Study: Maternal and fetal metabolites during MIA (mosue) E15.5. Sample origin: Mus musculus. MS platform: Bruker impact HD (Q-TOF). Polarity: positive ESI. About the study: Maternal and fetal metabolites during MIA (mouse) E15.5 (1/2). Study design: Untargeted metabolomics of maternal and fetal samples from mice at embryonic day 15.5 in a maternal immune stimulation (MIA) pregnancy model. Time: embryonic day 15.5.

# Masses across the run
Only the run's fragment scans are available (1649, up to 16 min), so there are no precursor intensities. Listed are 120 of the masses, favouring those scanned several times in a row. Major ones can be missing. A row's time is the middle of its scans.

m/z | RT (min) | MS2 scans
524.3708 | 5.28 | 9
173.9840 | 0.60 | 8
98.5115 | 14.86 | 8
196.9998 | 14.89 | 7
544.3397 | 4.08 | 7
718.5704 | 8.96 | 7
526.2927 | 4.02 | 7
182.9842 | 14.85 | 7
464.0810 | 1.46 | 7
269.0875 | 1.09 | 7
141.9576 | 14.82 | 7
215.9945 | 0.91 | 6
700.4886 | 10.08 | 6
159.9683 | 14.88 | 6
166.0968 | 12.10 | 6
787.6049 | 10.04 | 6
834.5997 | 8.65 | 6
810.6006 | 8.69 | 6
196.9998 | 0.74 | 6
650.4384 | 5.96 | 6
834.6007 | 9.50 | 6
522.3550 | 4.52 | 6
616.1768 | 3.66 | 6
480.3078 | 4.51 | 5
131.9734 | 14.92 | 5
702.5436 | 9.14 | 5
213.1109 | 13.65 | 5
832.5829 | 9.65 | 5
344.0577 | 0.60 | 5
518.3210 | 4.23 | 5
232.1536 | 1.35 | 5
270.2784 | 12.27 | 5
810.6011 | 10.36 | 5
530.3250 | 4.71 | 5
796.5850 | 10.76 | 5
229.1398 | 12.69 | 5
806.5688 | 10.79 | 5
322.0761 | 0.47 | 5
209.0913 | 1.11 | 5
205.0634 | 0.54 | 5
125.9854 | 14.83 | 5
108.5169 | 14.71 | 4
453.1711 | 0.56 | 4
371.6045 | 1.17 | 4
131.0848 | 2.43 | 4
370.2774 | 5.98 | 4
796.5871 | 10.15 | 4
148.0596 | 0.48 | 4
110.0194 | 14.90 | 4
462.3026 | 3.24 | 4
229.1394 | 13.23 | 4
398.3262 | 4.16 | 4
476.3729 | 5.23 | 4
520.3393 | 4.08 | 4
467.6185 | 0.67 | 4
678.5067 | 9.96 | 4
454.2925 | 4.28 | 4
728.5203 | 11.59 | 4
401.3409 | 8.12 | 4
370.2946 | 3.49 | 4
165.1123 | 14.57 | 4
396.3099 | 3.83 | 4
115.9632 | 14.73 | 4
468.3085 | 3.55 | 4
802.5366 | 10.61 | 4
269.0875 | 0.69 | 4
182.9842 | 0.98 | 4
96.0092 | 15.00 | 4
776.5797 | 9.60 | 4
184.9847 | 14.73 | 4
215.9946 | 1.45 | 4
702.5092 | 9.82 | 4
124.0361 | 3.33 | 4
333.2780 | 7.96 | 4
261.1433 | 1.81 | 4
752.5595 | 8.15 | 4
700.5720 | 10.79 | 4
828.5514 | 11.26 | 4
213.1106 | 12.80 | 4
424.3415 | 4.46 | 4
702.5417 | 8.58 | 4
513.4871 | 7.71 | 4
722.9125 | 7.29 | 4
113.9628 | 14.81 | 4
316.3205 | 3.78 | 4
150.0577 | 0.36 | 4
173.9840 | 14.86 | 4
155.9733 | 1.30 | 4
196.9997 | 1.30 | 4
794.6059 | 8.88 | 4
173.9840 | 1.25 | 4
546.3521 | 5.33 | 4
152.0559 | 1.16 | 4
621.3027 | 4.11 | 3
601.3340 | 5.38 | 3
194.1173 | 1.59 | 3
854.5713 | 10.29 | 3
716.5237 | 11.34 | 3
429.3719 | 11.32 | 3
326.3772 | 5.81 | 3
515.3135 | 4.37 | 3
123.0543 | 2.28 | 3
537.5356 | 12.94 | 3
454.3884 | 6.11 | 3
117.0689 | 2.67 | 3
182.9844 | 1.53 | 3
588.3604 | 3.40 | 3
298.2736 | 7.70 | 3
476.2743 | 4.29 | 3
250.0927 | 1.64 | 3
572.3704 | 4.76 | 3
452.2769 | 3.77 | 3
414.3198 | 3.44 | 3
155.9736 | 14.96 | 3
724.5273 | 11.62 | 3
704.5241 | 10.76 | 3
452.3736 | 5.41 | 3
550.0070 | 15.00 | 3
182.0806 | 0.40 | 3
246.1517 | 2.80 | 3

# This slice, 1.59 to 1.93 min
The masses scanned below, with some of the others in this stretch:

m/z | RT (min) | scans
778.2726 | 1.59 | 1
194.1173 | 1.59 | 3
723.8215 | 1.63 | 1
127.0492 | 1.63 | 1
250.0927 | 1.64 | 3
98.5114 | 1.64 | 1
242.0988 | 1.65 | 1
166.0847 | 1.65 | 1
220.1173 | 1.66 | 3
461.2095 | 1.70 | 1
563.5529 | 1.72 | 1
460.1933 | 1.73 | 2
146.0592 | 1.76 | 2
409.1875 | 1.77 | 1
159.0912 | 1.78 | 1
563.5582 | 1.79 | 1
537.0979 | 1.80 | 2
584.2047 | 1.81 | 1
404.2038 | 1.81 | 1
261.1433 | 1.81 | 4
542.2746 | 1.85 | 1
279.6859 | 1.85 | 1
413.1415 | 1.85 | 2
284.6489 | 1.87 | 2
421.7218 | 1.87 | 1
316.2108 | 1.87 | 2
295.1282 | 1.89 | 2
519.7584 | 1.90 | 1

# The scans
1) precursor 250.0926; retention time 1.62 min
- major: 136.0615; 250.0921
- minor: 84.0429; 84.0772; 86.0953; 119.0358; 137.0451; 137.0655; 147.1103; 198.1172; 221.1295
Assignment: Ion formula C10H12N5O3+; adduct and structure open. This scan alone may not settle the call. (p = 0.98).
Peak formulas, by exact mass:
136.0615 C5H6N5+
250.0921 precursor

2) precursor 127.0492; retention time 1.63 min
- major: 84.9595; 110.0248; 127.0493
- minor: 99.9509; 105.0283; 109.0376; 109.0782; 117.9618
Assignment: Tentative composition C5H7N2O2+. The call may need more than this one scan.

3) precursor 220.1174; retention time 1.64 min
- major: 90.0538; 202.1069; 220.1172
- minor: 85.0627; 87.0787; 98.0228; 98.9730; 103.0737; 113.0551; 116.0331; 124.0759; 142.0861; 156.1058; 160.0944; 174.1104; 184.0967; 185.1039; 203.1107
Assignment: Level 2: pantothenic acid | C9H17NO5 | [M+H]+ | CC(C)(CO)C(O)C(=O)NCCC(=O)O. (Organic oxygen compounds / Organooxygen compounds).
Peak formulas, by exact mass:
90.0538 C3H8NO2+
98.0228 C4H4NO2+
116.0331 C4H6NO3+ (*C(=O)NCCC(=O)O)
124.0759 C7H10NO+
142.0861 C7H12NO2+ (C2H6O3 lost)
184.0967 C9H14NO3+ (2 H2O lost)
202.1069 C9H16NO4+ (H2O lost)
220.1172 precursor

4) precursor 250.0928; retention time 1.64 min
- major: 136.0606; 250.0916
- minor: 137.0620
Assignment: Ion formula C10H12N5O3+; adduct and structure open. (p = 1.00).
Peak formulas, by exact mass:
136.0606 C5H6N5+
250.0916 precursor

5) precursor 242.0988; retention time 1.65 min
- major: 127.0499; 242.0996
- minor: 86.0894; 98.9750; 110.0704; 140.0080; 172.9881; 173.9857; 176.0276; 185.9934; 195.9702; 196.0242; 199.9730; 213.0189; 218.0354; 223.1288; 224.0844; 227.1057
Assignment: Elutes with scan 3, and together they fit one molecule, C9H17NO5, as [M+H]+ there and [M+Na]+ here. So this ion is probably C9H17NNaO5+.

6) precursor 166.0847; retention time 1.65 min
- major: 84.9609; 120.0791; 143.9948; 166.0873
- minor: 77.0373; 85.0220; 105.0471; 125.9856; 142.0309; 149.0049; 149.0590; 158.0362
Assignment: Tentative composition C9H12NO2+. This scan alone may not settle the call.

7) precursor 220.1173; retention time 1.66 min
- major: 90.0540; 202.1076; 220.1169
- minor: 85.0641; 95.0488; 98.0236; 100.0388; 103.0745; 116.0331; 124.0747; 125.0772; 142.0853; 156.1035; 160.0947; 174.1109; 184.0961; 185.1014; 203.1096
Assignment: pantothenic acid, C9H17NO5, [M+H]+, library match (level 2). SMILES CC(C)(CO)C(O)C(=O)NCCC(=O)O. Class: Organic oxygen compounds / Organooxygen compounds.
Peak formulas, by exact mass:
85.0641 C5H9O+
90.0540 C3H8NO2+
95.0488 C6H7O+
98.0236 C4H4NO2+
100.0388 C4H6NO2+
103.0745 C5H11O2+ (*C(O)C(C)(C)CO)
116.0331 C4H6NO3+ (*C(=O)NCCC(=O)O)
124.0747 C7H10NO+
142.0853 C7H12NO2+ (C2H6O3 lost)
174.1109 C8H16NO3+ (CH2O2 lost)
184.0961 C9H14NO3+ (2 H2O lost)
202.1076 C9H16NO4+ (H2O lost)
220.1169 precursor

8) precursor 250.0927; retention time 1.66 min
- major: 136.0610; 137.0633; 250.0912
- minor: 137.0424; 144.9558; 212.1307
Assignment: Tentative composition C10H12N5O3+. This scan alone may not settle the call. (p = 0.74).
Peak formulas, by exact mass:
136.0610 C5H6N5+
250.0912 precursor

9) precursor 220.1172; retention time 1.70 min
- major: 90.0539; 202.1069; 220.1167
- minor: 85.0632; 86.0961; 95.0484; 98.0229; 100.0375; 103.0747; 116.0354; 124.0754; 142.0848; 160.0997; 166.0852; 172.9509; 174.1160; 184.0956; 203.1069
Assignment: C9H17NO5, seen as [M+H]+. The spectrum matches pantothenic acid, C(O)C(C)(C)C(O)C(=O)NCCC(=O)O (MSI level 2). (Organic oxygen compounds > Organooxygen compounds).
Peak formulas, by exact mass:
86.0961 C5H12N+
90.0539 C3H8NO2+
95.0484 C6H7O+
98.0229 C4H4NO2+
103.0747 C5H11O2+ (*C(O)C(C)(C)CO)
124.0754 C7H10NO+
142.0848 C7H12NO2+ (C2H6O3 lost)
166.0852 C9H12NO2+ (3 H2O lost)
184.0956 C9H14NO3+ (2 H2O lost)
202.1069 C9H16NO4+ (H2O lost)
220.1167 precursor

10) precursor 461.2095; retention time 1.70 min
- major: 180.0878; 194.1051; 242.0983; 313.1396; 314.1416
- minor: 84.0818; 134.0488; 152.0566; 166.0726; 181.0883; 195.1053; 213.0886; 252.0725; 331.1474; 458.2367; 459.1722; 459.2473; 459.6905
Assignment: Elutes with scan 3, and together they fit one molecule, C9H17NO5, as [M+H]+ there and [2M+Na]+ here. [2M+Na]+ of C9H17NO5, probably pantothenic acid, CC(C)(CO)C(O)C(=O)NCCC(=O)O. (p = 0.86). Likely class: Organooxygen compounds. This ion alone may not settle the call.
Peak formulas, by exact mass:
180.0878 C9H12N2O2+•
242.0983 C9H17NNaO5+

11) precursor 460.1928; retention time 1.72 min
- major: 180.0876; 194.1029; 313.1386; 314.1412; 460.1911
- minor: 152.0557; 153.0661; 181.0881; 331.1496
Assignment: Best structure, with high confidence: 5-methyltetrahydrofolic acid, CN1c2c(nc(N)[nH]c2=O)NCC1CNc1ccc(C(=O)NC(CCC(=O)O)C(=O)O)cc1 (C20H25N7O6, [M+H]+). (p = 0.93). Likely class: Pteridines and derivatives.
Peak formulas, by exact mass:
180.0876 C7H10N5O+ (*C1CNc2nc(N)[nH]c(=O)c2N1C)
194.1029 C8H12N5O+ (*CC1CNc2nc(N)[nH]c(=O)c2N1C)
331.1496 C15H19N6O3+
460.1911 precursor
Ranked candidates for C20H25N7O6 [M+H]+:
5-methyltetrahydrofolic acid, CN1c2c(nc(N)[nH]c2=O)NCC1CNc1ccc(C(=O)NC(CCC(=O)O)C(=O)O)cc1: 0.93
something else: 0.07

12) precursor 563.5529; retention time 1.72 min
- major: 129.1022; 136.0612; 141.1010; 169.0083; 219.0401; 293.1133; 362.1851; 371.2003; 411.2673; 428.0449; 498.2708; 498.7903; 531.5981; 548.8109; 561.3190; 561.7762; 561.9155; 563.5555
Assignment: Fragments with one fitting formula: 129.1022 C6H13N2O+.

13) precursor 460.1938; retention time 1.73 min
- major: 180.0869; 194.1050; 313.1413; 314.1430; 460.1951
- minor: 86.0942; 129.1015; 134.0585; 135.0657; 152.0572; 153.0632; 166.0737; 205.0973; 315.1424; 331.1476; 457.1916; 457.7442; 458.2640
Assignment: Best structure, with high confidence: 5-methyltetrahydrofolic acid, CN1c2c(nc(N)[nH]c2=O)NCC1CNc1ccc(C(=O)NC(CCC(=O)O)C(=O)O)cc1 (C20H25N7O6, [M+H]+). (p = 0.92). Likely class: Pteridines and derivatives.
Peak formulas, by exact mass:
129.1015 C6H13N2O+
194.1050 C10H14N2O2+•
205.0973 C11H13N2O2+
460.1951 precursor
Ranked candidates for C20H25N7O6 [M+H]+:
5-methyltetrahydrofolic acid, CN1c2c(nc(N)[nH]c2=O)NCC1CNc1ccc(C(=O)NC(CCC(=O)O)C(=O)O)cc1: 0.92
something else: 0.08

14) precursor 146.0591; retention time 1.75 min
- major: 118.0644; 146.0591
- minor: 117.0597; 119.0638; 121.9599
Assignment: Tentative composition C9H8NO+. This scan alone may not settle the call. (p = 0.89).
Peak formulas, by exact mass:
118.0644 C8H8N+ (CO lost)
146.0591 precursor

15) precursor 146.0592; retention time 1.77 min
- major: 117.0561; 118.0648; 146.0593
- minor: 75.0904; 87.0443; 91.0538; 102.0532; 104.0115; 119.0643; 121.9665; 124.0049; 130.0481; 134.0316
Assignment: Ion formula C9H8NO+; adduct and structure open. This scan alone may not settle the call. (p = 0.90).
Peak formulas, by exact mass:
91.0538 C7H7+ (C2HNO lost)
117.0561 C8H7N+•
118.0648 C8H8N+ (CO lost)
146.0593 precursor

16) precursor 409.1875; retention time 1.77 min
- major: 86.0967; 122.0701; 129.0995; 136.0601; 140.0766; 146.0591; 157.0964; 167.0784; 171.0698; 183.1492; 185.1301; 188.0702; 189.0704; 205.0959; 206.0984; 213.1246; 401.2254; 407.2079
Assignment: Tentatively Tryptophan, NC(Cc1c[nH]c2ccccc12)C(=O)O (C11H12N2O2, [2M+H]+). This ion alone may not settle the call. (p = 0.56).
Peak formulas, by exact mass:
86.0967 C5H12N+
122.0701 C6H8N3+
136.0601 C4H10NO4+
146.0591 C9H8NO+
157.0964 C7H13N2O2+
183.1492 C10H19N2O+
188.0702 C11H10NO2+
205.0959 C11H13N2O2+
213.1246 C13H15N3+•

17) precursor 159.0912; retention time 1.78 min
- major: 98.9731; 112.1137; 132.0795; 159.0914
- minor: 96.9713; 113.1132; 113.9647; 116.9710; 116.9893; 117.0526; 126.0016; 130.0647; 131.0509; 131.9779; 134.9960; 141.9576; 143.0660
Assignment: Ion formula C10H11N2+; adduct and structure open. This scan alone may not settle the call.

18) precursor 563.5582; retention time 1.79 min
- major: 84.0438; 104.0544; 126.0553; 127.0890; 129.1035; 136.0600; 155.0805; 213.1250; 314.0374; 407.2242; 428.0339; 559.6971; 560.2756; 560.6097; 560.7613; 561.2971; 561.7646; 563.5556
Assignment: Fragments with one fitting formula: 126.0553 C6H8NO2+, 84.0438 C4H6NO+.

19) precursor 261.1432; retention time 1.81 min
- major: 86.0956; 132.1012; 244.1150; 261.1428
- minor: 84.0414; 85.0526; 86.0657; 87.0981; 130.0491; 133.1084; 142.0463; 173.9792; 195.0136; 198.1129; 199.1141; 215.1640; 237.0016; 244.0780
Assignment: Tentatively gamma-Glutamylleucine, CC(C)CC(NC(=O)CCC(N)C(=O)O)C(=O)O or a related isomer (C11H20N2O5, [M+H]+). (p = 0.54). Likely class: Carboxylic acids and derivatives. This scan alone may not settle the call.
Peak formulas, by exact mass:
86.0956 C5H12N+
130.0491 C5H8NO3+
132.1012 C6H14NO2+
261.1428 precursor
Ranked candidates for C11H20N2O5 [M+H]+:
gamma-Glutamylleucine, CC(C)CC(NC(=O)CCC(N)C(=O)O)C(=O)O: 0.39
gamma-Glu-Ile, CCC(C)C(NC(=O)CCC(N)C(=O)O)C(=O)O: 0.24
Glu-Leu, CC(C)CC(NC(=O)C(N)CCC(=O)O)C(=O)O: 0.06
something else: 0.31

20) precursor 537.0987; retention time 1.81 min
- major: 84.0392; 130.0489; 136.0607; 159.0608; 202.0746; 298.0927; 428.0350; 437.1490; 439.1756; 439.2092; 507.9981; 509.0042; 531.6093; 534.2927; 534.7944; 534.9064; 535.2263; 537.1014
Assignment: Fragments with one fitting formula: 130.0489 C5H8NO3+.

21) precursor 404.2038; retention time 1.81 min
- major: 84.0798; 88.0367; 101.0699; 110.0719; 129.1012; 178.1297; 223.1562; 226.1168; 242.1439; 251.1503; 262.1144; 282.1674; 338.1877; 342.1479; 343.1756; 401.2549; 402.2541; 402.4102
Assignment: Fragments with one fitting formula: 101.0699 C4H9N2O+, 84.0798 C5H10N+.

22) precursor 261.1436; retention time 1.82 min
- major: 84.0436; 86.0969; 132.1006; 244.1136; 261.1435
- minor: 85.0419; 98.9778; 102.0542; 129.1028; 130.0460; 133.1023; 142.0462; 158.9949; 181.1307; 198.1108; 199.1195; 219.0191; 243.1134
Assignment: Tentatively gamma-Glutamylleucine, CC(C)CC(NC(=O)CCC(N)C(=O)O)C(=O)O or a related isomer (C11H20N2O5, [M+H]+). (p = 0.54). Likely class: Carboxylic acids and derivatives. This scan alone may not settle the call.
Peak formulas, by exact mass:
84.0436 C4H6NO+
86.0969 C5H12N+
102.0542 C4H8NO2+
132.1006 C6H14NO2+
198.1108 C10H16NO3+ (CH5NO2 lost)
261.1435 precursor
Ranked candidates for C11H20N2O5 [M+H]+:
gamma-Glutamylleucine, CC(C)CC(NC(=O)CCC(N)C(=O)O)C(=O)O: 0.39
gamma-Glu-Ile, CCC(C)C(NC(=O)CCC(N)C(=O)O)C(=O)O: 0.24
Glu-Leu, CC(C)CC(NC(=O)C(N)CCC(=O)O)C(=O)O: 0.06
something else: 0.31

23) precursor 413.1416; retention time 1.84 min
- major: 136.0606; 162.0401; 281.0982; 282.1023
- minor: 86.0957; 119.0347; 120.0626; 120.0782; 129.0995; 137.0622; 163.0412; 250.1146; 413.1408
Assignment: [M+H]+ of C15H20N6O8, probably N6-Threonylcarbamoyladenosine, CC(O)C(NC(=O)Nc1ncnc2c1ncn2C1OC(CO)C(O)C1O)C(=O)O. (p = 0.72). Likely class: Purine nucleosides.
Peak formulas, by exact mass:
86.0957 C5H12N+
162.0401 C6H4N5O+
281.0982 C10H13N6O4+ (*n1cnc2c(NC(=O)NC(C(=O)O)C(C)O)ncnc21)
413.1408 precursor
Ranked candidates for C15H20N6O8 [M+H]+:
N6-Threonylcarbamoyladenosine, CC(O)C(NC(=O)Nc1ncnc2c1ncn2C1OC(CO)C(O)C1O)C(=O)O: 0.72
something else: 0.28

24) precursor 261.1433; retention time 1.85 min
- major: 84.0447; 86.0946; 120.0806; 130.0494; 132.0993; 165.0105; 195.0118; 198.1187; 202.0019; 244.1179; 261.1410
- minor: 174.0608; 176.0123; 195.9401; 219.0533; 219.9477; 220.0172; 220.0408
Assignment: Fragments with one fitting formula: 130.0494 C5H8NO3+, 120.0806 C8H10N+, 84.0447 C4H6NO+.

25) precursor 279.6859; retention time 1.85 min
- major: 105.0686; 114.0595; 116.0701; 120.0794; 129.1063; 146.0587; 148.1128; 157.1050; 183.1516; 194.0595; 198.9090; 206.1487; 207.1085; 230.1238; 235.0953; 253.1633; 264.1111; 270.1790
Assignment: Not annotated.

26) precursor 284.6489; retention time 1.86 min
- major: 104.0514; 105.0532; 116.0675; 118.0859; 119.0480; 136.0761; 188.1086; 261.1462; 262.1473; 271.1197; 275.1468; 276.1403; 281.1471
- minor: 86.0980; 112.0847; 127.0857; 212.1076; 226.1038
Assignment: Unknown.

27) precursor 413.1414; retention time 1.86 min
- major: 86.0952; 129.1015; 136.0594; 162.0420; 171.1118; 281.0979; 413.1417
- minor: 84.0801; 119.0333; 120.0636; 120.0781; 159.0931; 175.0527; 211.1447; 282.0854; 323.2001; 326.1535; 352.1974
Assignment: Likely N6-Threonylcarbamoyladenosine, CC(O)C(NC(=O)Nc1ncnc2c1ncn2C1OC(CO)C(O)C1O)C(=O)O or a close isomer (C15H20N6O8, [M+H]+). (p = 0.84). Likely class: Purine nucleosides.
Peak formulas, by exact mass:
84.0801 C5H10N+
86.0952 C5H12N+
119.0333 C4H7O4+
129.1015 C6H13N2O+
136.0594 C4H10NO4+
162.0420 C8H6N2O2+•
171.1118 C8H15N2O2+
281.0979 C10H13N6O4+
413.1417 precursor
Ranked candidates for C15H20N6O8 [M+H]+:
N6-Threonylcarbamoyladenosine, CC(O)C(NC(=O)Nc1ncnc2c1ncn2C1OC(CO)C(O)C1O)C(=O)O: 0.49
CC(O)C(NC(=O)N(c1ncnc2nc[nH]c12)C1OC(CO)C(O)C1O)C(=O)O: 0.05
CC(O)C(NC(=O)Nc1ncnc2nc[nH]c12)C(=O)OC1OC(CO)C(O)C1O: 0.03
something else: 0.43

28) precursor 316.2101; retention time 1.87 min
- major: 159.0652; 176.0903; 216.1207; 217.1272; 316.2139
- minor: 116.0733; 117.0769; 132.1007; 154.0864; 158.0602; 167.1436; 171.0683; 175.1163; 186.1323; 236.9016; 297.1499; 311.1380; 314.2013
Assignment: Formula candidates: C16H30NO5+ 0.76. If right, neutral C16H29NO5, [M+H]+. Under C16H30NO5+: peaks explained: 216.1207 C10H18NO4+, 176.0903 C7H14NO4+, 159.0652 C7H11O4+, 158.0602 C10H8NO+, 154.0864 C8H12NO2+, 132.1007 C6H14NO2+.

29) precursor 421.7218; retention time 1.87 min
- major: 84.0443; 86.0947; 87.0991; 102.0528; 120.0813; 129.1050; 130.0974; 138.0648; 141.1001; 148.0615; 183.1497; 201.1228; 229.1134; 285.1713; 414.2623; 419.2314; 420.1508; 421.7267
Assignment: Fragments with one fitting formula: 138.0648 C6H8N3O+, 84.0443 C4H6NO+.

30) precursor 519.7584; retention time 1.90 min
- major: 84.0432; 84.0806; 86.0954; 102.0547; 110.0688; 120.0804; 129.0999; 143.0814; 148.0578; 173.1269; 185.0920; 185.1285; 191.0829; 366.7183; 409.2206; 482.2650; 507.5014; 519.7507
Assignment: Fragments with one fitting formula: 120.0804 C8H10N+, 102.0547 C4H8NO2+, 86.0954 C5H12N+, 84.0806 C5H10N+, 84.0432 C4H6NO+.

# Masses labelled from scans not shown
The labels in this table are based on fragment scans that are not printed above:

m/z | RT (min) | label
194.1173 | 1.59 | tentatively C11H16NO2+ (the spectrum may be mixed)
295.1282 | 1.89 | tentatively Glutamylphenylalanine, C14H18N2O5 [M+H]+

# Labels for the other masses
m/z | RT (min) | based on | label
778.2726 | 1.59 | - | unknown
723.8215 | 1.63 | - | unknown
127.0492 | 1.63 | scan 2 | tentatively C5H7N2O2+
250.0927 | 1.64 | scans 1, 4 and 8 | probably C10H12N5O3+
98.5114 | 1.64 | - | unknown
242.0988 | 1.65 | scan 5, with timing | probably [M+Na]+ of the molecule that gives 220.1173 (putatively pantothenic acid)
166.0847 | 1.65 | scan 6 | tentatively C9H12NO2+
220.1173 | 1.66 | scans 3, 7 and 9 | putatively pantothenic acid, C9H17NO5 [M+H]+
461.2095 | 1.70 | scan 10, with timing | probably [2M+Na]+ of the molecule that gives 220.1173 (putatively pantothenic acid)
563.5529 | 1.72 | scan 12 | unknown
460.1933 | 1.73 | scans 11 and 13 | 5-methyltetrahydrofolic acid, C20H25N7O6 [M+H]+
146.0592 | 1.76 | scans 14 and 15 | tentatively C9H8NO+
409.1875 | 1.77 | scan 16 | tentatively Tryptophan, C11H12N2O2 [2M+H]+
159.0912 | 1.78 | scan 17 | probably C10H11N2+
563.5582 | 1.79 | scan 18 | unknown
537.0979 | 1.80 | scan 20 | unknown
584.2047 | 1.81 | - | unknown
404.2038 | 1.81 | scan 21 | unknown
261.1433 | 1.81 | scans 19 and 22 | tentatively gamma-Glutamylleucine or an isomer, C11H20N2O5 [M+H]+
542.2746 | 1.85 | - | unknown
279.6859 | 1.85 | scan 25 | unknown
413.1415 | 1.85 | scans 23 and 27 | likely N6-Threonylcarbamoyladenosine, C15H20N6O8 [M+H]+
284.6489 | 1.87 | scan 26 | unknown
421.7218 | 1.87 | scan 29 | unknown
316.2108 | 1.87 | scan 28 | unknown
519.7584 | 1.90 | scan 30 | unknown

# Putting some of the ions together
- At 1.66 min, 3 masses probably come from one molecule, putatively pantothenic acid (C9H17NO5): 220.1173 [M+H]+, 242.0988 [M+Na]+ and 461.2095 [2M+Na]+.